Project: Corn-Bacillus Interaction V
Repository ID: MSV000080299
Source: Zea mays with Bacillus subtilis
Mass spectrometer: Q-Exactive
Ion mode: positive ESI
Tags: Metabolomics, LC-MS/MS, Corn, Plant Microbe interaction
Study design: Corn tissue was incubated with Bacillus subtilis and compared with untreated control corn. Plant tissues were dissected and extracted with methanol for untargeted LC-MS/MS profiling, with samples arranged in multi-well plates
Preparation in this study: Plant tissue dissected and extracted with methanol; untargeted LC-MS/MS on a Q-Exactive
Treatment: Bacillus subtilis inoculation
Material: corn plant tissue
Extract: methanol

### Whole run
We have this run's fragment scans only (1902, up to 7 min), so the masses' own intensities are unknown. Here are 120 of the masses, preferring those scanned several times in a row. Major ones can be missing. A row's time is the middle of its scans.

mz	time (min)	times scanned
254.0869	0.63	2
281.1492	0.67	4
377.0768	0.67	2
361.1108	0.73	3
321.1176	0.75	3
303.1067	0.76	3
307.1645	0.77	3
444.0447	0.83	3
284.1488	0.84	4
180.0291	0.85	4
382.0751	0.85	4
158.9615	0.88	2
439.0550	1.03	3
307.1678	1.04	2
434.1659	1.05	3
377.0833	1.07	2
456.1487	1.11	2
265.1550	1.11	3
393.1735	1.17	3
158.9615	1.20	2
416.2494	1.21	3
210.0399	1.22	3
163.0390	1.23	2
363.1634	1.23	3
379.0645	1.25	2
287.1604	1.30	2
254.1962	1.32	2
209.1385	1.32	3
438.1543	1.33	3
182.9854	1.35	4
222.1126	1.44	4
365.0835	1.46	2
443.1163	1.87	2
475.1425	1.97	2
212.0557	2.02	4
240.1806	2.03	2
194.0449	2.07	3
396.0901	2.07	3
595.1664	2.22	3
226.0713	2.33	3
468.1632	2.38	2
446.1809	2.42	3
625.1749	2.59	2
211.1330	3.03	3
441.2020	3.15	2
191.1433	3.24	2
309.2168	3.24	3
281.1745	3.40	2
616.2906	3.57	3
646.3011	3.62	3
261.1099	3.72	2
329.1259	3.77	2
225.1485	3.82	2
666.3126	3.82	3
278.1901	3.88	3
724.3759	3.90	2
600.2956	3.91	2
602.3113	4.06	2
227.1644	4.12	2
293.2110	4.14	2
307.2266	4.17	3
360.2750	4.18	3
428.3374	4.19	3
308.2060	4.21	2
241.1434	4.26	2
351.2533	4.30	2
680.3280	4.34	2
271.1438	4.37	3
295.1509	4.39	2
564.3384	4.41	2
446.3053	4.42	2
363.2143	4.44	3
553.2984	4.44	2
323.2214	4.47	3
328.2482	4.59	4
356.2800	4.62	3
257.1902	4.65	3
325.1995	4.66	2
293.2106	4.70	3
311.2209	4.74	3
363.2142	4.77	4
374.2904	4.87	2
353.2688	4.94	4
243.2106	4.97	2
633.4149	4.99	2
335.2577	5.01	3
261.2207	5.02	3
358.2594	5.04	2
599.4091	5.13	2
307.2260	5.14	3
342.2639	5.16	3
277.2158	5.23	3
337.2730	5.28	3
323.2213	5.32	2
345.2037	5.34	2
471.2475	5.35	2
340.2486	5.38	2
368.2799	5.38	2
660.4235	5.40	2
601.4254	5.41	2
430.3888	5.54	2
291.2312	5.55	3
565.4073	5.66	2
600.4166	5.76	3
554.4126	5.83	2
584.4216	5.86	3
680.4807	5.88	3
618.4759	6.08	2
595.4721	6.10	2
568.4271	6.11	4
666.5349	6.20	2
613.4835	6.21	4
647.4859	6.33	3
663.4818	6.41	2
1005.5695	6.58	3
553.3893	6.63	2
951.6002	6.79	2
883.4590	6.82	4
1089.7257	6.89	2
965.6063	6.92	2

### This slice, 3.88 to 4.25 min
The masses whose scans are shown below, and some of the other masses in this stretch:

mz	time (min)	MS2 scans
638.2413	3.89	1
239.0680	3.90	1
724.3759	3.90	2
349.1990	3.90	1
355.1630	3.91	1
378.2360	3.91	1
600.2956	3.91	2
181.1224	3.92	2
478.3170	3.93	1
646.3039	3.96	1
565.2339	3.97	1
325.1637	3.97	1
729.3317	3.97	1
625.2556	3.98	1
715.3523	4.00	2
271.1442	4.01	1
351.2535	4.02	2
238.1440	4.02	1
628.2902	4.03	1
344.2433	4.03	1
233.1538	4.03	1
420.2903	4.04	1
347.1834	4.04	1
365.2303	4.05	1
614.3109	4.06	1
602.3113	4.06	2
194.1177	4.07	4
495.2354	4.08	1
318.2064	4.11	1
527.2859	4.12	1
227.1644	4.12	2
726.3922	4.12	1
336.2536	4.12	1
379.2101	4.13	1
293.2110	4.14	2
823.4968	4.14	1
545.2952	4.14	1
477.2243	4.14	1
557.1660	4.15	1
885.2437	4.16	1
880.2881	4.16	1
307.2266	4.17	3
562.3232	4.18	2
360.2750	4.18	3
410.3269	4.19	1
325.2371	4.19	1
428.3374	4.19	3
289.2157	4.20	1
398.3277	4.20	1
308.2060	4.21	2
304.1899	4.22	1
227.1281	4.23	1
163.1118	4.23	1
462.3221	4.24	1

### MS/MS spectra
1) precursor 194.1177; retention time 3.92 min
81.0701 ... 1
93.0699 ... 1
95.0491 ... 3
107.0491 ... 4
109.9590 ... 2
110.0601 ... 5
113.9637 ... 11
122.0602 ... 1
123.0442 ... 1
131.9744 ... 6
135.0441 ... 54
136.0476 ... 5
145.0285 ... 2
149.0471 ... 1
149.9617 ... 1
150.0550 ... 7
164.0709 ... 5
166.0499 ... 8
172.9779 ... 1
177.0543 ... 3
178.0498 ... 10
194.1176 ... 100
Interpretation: C11H16NO2+; most likely C11H15NO2 as [M+H]+. No structure assigned.
Peak assignments: m/z 194.1176 C11H16NO2+ (precursor); m/z 164.0709 C9H10NO2+ loss of C2H6; m/z 150.0550 C8H8NO2+ loss of C3H8; m/z 135.0441 C8H7O2+ loss of C3H9N; m/z 110.0601 C6H8NO+ loss of C5H8O; m/z 107.0491 C7H7O+ loss of C4H9NO; m/z 95.0491 C6H7O+ loss of C5H9NO

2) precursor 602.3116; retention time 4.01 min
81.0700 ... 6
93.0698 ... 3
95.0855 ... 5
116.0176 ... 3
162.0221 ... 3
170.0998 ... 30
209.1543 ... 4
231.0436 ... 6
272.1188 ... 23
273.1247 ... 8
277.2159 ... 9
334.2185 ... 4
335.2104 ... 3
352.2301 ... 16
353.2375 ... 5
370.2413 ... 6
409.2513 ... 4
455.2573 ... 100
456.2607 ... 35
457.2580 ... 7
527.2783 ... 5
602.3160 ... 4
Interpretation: Ion formula probably C28H48N3O9S+. Another ion of the same compound would help confirm this.
Peak assignments: m/z 602.3160 C28H48N3O9S+ (precursor); m/z 527.2783 C26H43N2O7S+ loss of C2H5NO2; m/z 455.2573 C23H39N2O5S+; m/z 353.2375 C17H37O5S+; m/z 352.2301 C20H34NO2S+; m/z 277.2159 C18H29O2+; m/z 272.1188 C18H14N3+; m/z 170.0998 C9H16NS+; m/z 95.0855 C7H11+; m/z 81.0700 C6H9+

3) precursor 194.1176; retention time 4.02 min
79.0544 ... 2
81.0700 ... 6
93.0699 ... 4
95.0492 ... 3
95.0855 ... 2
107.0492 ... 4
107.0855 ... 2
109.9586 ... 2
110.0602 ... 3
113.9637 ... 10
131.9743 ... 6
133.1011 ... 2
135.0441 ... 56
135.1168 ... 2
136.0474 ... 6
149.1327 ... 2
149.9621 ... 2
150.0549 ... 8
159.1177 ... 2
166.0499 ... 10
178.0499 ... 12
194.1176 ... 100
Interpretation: C11H16NO2+; most likely C11H15NO2 as [M+H]+. No structure assigned.
Peak assignments: m/z 194.1176 C11H16NO2+ (precursor); m/z 150.0549 C8H8NO2+ loss of C3H8; m/z 135.0441 C8H7O2+ loss of C3H9N; m/z 110.0602 C6H8NO+ loss of C5H8O; m/z 107.0492 C7H7O+ loss of C4H9NO; m/z 95.0855 C7H11+ loss of C4H5NO2; m/z 95.0492 C6H7O+ loss of C5H9NO; m/z 93.0699 C7H9+; m/z 81.0700 C6H9+

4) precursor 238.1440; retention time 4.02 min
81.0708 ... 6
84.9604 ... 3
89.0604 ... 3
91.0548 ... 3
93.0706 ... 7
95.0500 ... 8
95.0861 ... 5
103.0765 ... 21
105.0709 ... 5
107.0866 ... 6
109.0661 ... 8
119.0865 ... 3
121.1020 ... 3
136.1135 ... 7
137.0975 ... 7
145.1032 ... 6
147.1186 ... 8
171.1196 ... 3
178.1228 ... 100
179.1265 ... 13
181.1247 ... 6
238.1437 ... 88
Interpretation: The ion is C13H20NO3+. This scan alone may not settle the call.
Peak assignments: m/z 238.1437 C13H20NO3+ (precursor); m/z 178.1228 C11H16NO+ loss of C2H4O2; m/z 107.0866 C8H11+; m/z 105.0709 C8H9+; m/z 95.0861 C7H11+; m/z 95.0500 C6H7O+; m/z 93.0706 C7H9+; m/z 81.0708 C6H9+

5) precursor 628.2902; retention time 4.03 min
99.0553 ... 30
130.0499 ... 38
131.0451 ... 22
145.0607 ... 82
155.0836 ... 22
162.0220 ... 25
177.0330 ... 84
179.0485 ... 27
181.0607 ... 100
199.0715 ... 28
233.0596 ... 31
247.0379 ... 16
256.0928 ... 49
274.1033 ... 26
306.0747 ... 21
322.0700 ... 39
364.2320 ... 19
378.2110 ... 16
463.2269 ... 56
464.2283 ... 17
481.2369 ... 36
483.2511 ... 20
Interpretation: Low-mass fragments fit 145.0607 C5H9N2O3+, 130.0499 C5H8NO3+, 99.0553 C4H7N2O+.

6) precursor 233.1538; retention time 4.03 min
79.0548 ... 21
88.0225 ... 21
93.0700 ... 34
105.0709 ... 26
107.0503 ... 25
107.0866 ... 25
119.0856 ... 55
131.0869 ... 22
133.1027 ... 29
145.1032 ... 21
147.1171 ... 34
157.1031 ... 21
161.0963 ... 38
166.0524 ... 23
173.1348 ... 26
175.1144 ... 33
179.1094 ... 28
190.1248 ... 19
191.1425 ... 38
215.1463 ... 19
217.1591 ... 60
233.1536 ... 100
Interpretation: The ion is C15H21O2+.

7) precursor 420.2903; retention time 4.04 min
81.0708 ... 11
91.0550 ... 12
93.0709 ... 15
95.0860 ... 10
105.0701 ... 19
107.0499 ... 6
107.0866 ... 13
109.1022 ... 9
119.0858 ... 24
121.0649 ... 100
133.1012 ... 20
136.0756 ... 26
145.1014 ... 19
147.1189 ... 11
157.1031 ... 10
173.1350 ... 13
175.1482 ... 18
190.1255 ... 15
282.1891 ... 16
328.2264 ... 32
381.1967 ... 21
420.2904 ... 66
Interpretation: C28H38NO2+; most likely C28H37NO2 as [M+H]+. No structure assigned.
Peak assignments: m/z 420.2904 C28H38NO2+ (precursor); m/z 328.2264 C21H30NO2+ loss of C7H8; m/z 175.1482 C13H19+; m/z 145.1014 C11H13+; m/z 136.0756 C8H10NO+; m/z 121.0649 C8H9O+; m/z 119.0858 C9H11+; m/z 109.1022 C8H13+; m/z 107.0866 C8H11+; m/z 107.0499 C7H7O+; m/z 105.0701 C8H9+; m/z 95.0860 C7H11+; m/z 93.0709 C7H9+; m/z 91.0550 C7H7+; m/z 81.0708 C6H9+

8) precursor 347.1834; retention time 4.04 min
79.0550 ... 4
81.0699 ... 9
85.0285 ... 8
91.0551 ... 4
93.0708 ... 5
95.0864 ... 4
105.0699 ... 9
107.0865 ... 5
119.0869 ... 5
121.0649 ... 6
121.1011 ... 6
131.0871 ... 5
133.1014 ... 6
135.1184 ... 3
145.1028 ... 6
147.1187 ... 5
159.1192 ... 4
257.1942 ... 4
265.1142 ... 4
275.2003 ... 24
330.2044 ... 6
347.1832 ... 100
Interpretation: Ion formula probably C20H27O5+. This scan alone may not settle the call.
Peak assignments: m/z 347.1832 C20H27O5+ (precursor); m/z 275.2003 C18H27O2+ loss of C2O3; m/z 121.0649 C8H9O+; m/z 107.0865 C8H11+; m/z 105.0699 C8H9+; m/z 95.0864 C7H11+; m/z 93.0708 C7H9+; m/z 91.0551 C7H7+; m/z 85.0285 C4H5O2+; m/z 81.0699 C6H9+; m/z 79.0550 C6H7+

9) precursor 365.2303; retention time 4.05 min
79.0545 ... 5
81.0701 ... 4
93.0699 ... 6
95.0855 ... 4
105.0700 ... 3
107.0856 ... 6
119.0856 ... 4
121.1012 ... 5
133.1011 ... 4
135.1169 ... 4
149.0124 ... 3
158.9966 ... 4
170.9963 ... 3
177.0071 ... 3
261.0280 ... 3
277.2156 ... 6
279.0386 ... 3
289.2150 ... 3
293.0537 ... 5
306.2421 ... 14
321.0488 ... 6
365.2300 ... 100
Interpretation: Ion formula probably C21H33O5+. This scan alone may not settle the call.

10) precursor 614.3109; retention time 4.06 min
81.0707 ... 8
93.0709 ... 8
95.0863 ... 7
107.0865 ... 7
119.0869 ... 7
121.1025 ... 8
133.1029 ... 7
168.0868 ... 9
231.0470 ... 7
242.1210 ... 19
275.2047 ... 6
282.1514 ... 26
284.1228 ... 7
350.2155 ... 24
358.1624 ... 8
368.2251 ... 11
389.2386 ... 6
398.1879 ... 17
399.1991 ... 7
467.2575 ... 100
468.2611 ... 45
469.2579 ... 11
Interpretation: C29H48N3O9S+; most likely C29H47N3O9S as [M+H]+. No structure assigned. This scan alone may not settle the call.
Peak assignments: m/z 467.2575 C24H39N2O5S+; m/z 398.1879 C19H30N2O5S+•; m/z 368.2251 C20H34NO3S+; m/z 282.1514 C15H24NO2S+; m/z 275.2047 C15H31O2S+; m/z 242.1210 C12H20NO2S+; m/z 168.0868 C5H14NO5+; m/z 107.0865 C8H11+; m/z 95.0863 C7H11+; m/z 93.0709 C7H9+; m/z 81.0707 C6H9+

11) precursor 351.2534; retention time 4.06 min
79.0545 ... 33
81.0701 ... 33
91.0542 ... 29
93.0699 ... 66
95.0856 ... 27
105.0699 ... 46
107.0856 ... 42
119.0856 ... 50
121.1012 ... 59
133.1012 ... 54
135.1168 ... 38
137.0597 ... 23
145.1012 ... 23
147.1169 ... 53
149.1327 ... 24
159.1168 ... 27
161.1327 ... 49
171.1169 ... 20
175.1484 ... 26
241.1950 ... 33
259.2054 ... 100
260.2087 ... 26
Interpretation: C21H35O4+; most likely C21H34O4 as [M+H]+. No structure assigned.
Peak assignments: m/z 259.2054 C18H27O+ loss of C3H8O3; m/z 241.1950 C18H25+; m/z 175.1484 C13H19+; m/z 171.1169 C13H15+; m/z 161.1327 C12H17+; m/z 159.1168 C12H15+; m/z 149.1327 C11H17+; m/z 147.1169 C11H15+; m/z 145.1012 C11H13+; m/z 137.0597 C8H9O2+; m/z 135.1168 C10H15+; m/z 119.0856 C9H11+; m/z 107.0856 C8H11+; m/z 105.0699 C8H9+; m/z 95.0856 C7H11+; m/z 93.0699 C7H9+; m/z 91.0542 C7H7+; m/z 81.0701 C6H9+; m/z 79.0545 C6H7+

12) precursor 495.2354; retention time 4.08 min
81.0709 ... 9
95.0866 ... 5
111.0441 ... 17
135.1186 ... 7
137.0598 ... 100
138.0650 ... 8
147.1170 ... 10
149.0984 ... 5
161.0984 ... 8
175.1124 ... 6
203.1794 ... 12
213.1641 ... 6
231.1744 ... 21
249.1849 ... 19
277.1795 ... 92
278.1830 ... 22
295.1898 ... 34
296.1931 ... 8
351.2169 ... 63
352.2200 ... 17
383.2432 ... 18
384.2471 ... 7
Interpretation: Low-mass fragments fit 147.1170 C11H15+, 81.0709 C6H9+.

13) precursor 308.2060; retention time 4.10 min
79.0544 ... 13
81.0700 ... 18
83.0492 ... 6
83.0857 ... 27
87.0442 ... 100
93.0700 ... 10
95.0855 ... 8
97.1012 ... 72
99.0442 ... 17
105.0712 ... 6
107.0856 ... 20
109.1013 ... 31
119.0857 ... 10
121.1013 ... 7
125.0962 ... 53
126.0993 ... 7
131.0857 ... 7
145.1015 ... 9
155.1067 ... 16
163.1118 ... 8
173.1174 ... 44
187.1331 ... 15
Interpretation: Tentative formulas, best first: C14H30NO6+, score 0.67. If right, neutral C14H26O6, [M+NH4]+. If C14H30NO6+: fragments: 187.1331 C10H19O3+, 173.1174 C9H17O3+, 163.1118 C11H15O+, 155.1067 C9H15O2+, 145.1015 C11H13+, 131.0857 C10H11+, 125.0962 C8H13O+, 119.0857 C9H11+, 109.1013 C8H13+, 107.0856 C8H11+, 99.0442 C5H7O2+, 97.1012 C7H13+, 95.0855 C7H11+, 93.0700 C7H9+, 87.0442 C4H7O2+, 83.0857 C6H11+, 83.0492 C5H7O+, 81.0700 C6H9+, 79.0544 C6H7+.

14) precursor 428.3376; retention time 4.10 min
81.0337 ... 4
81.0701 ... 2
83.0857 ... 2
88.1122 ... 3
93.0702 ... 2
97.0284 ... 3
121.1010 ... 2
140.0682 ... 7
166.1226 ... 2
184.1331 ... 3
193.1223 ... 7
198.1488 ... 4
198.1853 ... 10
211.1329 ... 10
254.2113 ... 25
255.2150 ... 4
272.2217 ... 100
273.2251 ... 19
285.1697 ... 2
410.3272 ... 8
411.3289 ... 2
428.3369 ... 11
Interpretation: Ion formula probably C24H46NO5+. This scan alone may not settle the call.
Peak assignments: m/z 428.3369 C24H46NO5+ (precursor); m/z 410.3272 C24H44NO4+ loss of H2O; m/z 272.2217 C15H30NO3+; m/z 254.2113 C15H28NO2+; m/z 211.1329 C12H19O3+; m/z 198.1853 C12H24NO+; m/z 198.1488 C11H20NO2+; m/z 193.1223 C12H17O2+; m/z 81.0337 C5H5O+

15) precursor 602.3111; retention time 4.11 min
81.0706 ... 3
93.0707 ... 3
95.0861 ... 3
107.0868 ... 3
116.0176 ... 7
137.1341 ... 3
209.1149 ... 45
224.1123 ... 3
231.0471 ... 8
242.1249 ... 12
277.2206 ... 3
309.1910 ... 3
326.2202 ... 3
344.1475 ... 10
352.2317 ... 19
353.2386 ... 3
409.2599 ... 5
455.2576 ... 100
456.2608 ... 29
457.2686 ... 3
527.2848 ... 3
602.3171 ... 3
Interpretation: Ion formula probably C28H48N3O9S+. Another ion of the same compound would help confirm this.
Peak assignments: m/z 602.3171 C28H48N3O9S+ (precursor); m/z 455.2576 C23H39N2O5S+; m/z 344.1475 C11H26N3O7S+; m/z 242.1249 C8H20NO7+; m/z 209.1149 C10H15N3O2+•

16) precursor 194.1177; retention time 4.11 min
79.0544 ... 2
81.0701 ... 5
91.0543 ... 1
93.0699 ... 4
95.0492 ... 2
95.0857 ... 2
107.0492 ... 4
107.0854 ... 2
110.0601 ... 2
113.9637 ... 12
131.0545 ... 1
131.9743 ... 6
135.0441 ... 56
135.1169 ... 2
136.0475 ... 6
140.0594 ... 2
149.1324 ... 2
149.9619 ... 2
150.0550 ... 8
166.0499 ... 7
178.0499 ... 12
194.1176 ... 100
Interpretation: C11H16NO2+; most likely C11H15NO2 as [M+H]+. No structure assigned.
Peak assignments: m/z 194.1176 C11H16NO2+ (precursor); m/z 150.0550 C8H8NO2+ loss of C3H8; m/z 135.0441 C8H7O2+ loss of C3H9N; m/z 110.0601 C6H8NO+ loss of C5H8O; m/z 107.0492 C7H7O+ loss of C4H9NO; m/z 93.0699 C7H9+; m/z 81.0701 C6H9+

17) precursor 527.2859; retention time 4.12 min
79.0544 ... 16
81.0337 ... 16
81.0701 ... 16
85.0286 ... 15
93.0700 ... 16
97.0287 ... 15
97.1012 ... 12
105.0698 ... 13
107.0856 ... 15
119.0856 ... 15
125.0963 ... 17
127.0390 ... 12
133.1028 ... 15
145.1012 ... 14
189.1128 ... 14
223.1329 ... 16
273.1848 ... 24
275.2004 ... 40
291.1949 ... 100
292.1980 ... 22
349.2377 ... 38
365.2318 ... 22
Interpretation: Ion formula probably C27H43O10+. Another ion of the same compound would help confirm this.
Peak assignments: m/z 365.2318 C21H33O5+; m/z 349.2377 C21H33O4+; m/z 291.1949 C18H27O3+; m/z 275.2004 C18H27O2+; m/z 273.1848 C18H25O2+; m/z 223.1329 C13H19O3+; m/z 189.1128 C9H17O4+; m/z 145.1012 C11H13+; m/z 127.0390 C6H7O3+; m/z 125.0963 C8H13O+; m/z 119.0856 C9H11+; m/z 107.0856 C8H11+; m/z 105.0698 C8H9+; m/z 97.1012 C7H13+; m/z 97.0287 C5H5O2+; m/z 93.0700 C7H9+; m/z 85.0286 C4H5O2+; m/z 81.0701 C6H9+; m/z 81.0337 C5H5O+; m/z 79.0544 C6H7+

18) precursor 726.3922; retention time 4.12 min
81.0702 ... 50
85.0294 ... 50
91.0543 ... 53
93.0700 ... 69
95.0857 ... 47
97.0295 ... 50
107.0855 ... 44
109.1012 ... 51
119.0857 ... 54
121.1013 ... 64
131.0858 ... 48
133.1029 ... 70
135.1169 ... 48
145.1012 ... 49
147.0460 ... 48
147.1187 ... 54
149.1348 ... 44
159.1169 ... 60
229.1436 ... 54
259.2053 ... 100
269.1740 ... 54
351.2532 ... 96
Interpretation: Low-mass fragments fit 159.1169 C12H15+, 145.1012 C11H13+, 135.1169 C10H15+, 131.0858 C10H11+, 119.0857 C9H11+, 109.1012 C8H13+, 107.0855 C8H11+, 95.0857 C7H11+, 93.0700 C7H9+, 91.0543 C7H7+, 85.0294 C4H5O2+, 81.0702 C6H9+. Often a marker: 91.0543 (benzyl or tropylium); isomers are possible.

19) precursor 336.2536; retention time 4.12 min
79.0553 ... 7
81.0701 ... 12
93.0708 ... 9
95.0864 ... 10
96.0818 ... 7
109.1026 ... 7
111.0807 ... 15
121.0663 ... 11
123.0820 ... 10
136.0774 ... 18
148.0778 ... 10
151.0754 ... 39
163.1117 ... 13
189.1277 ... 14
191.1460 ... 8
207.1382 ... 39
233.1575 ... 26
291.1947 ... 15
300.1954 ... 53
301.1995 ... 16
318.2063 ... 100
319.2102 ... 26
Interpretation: C20H34NO3+; most likely C20H30O3 as [M+NH4]+. No structure assigned. Some main peaks are unassigned, so the spectrum may be mixed.

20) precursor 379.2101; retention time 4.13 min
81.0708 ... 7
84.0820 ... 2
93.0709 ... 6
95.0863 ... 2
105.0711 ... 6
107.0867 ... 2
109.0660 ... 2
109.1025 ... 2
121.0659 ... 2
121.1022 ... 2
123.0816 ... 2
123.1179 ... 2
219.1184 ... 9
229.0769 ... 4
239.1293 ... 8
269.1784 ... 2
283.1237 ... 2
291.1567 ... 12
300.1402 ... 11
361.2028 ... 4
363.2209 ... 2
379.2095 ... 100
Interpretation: Ion formula probably C16H31N2O8+. This spectrum alone may not be enough to confirm it.

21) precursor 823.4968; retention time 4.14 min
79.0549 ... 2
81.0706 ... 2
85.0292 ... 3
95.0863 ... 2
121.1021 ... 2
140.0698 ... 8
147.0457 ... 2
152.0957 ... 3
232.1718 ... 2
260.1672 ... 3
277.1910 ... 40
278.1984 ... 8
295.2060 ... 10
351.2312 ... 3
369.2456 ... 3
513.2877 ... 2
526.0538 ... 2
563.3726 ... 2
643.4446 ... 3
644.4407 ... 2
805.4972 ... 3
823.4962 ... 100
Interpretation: Low-mass fragments fit 95.0863 C7H11+, 85.0292 C4H5O2+, 81.0706 C6H9+.

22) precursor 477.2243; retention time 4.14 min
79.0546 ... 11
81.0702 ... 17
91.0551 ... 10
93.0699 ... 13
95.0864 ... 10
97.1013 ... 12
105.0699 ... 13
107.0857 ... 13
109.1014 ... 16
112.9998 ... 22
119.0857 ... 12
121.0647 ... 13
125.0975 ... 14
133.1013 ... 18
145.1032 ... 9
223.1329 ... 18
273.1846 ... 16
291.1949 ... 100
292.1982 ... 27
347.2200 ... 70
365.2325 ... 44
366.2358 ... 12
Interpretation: Ion formula probably C24H33N2O8+. This spectrum alone may not be enough to confirm it.
Peak assignments: m/z 365.2325 C21H33O5+; m/z 347.2200 C21H31O4+; m/z 291.1949 C18H27O3+; m/z 273.1846 C18H25O2+; m/z 223.1329 C13H19O3+; m/z 121.0647 C8H9O+; m/z 119.0857 C9H11+; m/z 109.1014 C8H13+; m/z 107.0857 C8H11+; m/z 105.0699 C8H9+; m/z 97.1013 C7H13+; m/z 95.0864 C7H11+; m/z 93.0699 C7H9+; m/z 91.0551 C7H7+; m/z 81.0702 C6H9+; m/z 79.0546 C6H7+

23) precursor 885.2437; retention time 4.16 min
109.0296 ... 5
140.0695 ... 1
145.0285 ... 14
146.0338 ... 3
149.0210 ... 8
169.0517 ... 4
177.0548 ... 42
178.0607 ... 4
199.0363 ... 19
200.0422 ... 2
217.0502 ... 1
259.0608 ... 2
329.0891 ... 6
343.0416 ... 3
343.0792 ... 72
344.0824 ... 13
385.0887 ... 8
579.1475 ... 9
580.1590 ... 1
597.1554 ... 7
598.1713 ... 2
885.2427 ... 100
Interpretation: [M+Na]+ of C40H46O21; a weak lead is COc1cc(C=CC(=O)OCC2OC(COC(C)=O)(OC3OC(COC(C)=O)C(O)C(OC(C)=O)C3OC(C)=O)C(OC(=O)C=Cc3ccc(O)c(OC)c3)C2O)ccc1O or something close to it.
Peak assignments: m/z 885.2427 C40H46NaO21+ (precursor); m/z 597.1554 C28H30NaO13+; m/z 385.0887 C18H18NaO8+; m/z 343.0416 C15H12NaO8+; m/z 199.0363 C10H8NaO3+; m/z 177.0548 C10H9O3+; m/z 149.0210 C6H6NaO3+; m/z 145.0285 C9H5O2+

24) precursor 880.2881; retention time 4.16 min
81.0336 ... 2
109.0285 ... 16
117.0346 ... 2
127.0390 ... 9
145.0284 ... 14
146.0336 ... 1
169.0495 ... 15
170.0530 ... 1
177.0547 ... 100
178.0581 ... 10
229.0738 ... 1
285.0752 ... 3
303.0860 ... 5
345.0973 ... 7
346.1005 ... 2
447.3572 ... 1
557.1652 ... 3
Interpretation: Appears at about the same time as scan 23, and together they fit one molecule, C40H46O21, as [M+Na]+ there and [M+NH4]+ here. [M+NH4]+ of C40H46O21; a weak lead is COc1cc(C=CC(=O)OCC2OC(COC(C)=O)(OC3OC(COC(C)=O)C(O)C(OC(C)=O)C3OC(C)=O)C(OC(=O)C=Cc3ccc(O)c(OC)c3)C2O)ccc1O or something close to it. Likely class: Carboxylic acids and derivatives.
Peak assignments: m/z 345.0973 C18H17O7+; m/z 303.0860 C16H15O6+; m/z 177.0547 C10H9O3+; m/z 169.0495 C8H9O4+; m/z 145.0284 C9H5O2+; m/z 127.0390 C6H7O3+; m/z 109.0285 C6H5O2+

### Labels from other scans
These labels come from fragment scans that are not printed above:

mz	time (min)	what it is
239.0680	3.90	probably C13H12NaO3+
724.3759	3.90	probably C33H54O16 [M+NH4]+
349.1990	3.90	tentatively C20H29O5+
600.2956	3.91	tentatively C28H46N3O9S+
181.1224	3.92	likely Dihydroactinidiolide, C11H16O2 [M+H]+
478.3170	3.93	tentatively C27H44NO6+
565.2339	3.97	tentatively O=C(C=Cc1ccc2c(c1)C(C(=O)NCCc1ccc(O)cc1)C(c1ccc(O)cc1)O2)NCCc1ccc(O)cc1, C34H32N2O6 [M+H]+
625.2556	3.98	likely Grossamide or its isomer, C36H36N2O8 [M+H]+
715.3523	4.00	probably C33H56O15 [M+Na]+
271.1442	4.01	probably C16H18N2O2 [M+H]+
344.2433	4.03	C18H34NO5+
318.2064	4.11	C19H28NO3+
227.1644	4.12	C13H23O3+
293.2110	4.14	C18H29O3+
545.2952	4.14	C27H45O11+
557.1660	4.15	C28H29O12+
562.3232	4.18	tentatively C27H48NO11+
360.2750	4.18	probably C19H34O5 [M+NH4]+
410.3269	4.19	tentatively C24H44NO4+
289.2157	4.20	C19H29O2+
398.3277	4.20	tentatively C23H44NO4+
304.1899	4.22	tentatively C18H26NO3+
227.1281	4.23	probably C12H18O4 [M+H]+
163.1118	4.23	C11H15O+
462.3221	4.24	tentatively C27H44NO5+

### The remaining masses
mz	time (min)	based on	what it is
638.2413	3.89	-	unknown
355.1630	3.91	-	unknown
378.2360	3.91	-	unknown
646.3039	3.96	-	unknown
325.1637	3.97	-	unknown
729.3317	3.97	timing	probably [M+Na]+ of the molecule that gives 724.3759 (C33H54O16)
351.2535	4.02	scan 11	probably C21H34O4 [M+H]+
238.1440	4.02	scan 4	probably C13H20NO3+
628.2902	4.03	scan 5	unknown
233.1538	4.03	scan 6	probably C15H21O2+
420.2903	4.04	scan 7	probably C28H37NO2 [M+H]+
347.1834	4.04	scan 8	tentatively C20H27O5+
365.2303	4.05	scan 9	tentatively C21H33O5+
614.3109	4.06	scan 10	probably C29H47N3O9S [M+H]+
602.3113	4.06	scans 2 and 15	tentatively C28H48N3O9S+
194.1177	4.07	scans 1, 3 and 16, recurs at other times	probably C11H15NO2 [M+H]+ (perhaps background, or a peak's tail)
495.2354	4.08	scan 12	unknown
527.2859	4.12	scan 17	tentatively C27H43O10+
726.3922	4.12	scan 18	unknown
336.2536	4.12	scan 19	probably C20H30O3 [M+NH4]+ (the spectrum may be mixed)
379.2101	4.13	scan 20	tentatively C16H31N2O8+
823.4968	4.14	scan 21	unknown
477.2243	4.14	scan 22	tentatively C24H33N2O8+
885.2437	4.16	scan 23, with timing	probably [M+Na]+ of the molecule that gives 880.2881 (C40H46O21)
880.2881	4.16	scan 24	tentatively COc1cc(C=CC(=O)OCC2OC(COC(C)=O)(OC3OC(COC(C)=O)C(O)C(OC(C)=O)C3OC(C)=O)C(OC(=O)C=Cc3ccc(O)c(OC)c3)C2O)ccc1O or an isomer, C40H46O21 [M+NH4]+
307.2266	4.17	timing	probably [M+H-2H2O]+ of the molecule that gives 360.2750 (C19H34O5)
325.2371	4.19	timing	probably [M+H-H2O]+ of the molecule that gives 360.2750 (C19H34O5)
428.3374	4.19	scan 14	tentatively C24H46NO5+
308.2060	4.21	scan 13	unknown

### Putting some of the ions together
- At 3.90 min, 2 masses probably come from one molecule, C33H54O16: 724.3759 [M+NH4]+ and 729.3317 [M+Na]+.
- At 4.16 min, 2 masses probably come from one molecule, tentatively COc1cc(C=CC(=O)OCC2OC(COC(C)=O)(OC3OC(COC(C)=O)C(O)C(OC(C)=O)C3OC(C)=O)C(OC(=O)C=Cc3ccc(O)c(OC)c3)C2O)ccc1O or an isomer (C40H46O21): 880.2881 [M+NH4]+ and 885.2437 [M+Na]+.
- At 4.18 min, 3 masses probably come from one molecule, C19H34O5: 360.2750 [M+NH4]+, 325.2371 [M+H-H2O]+ and 307.2266 [M+H-2H2O]+.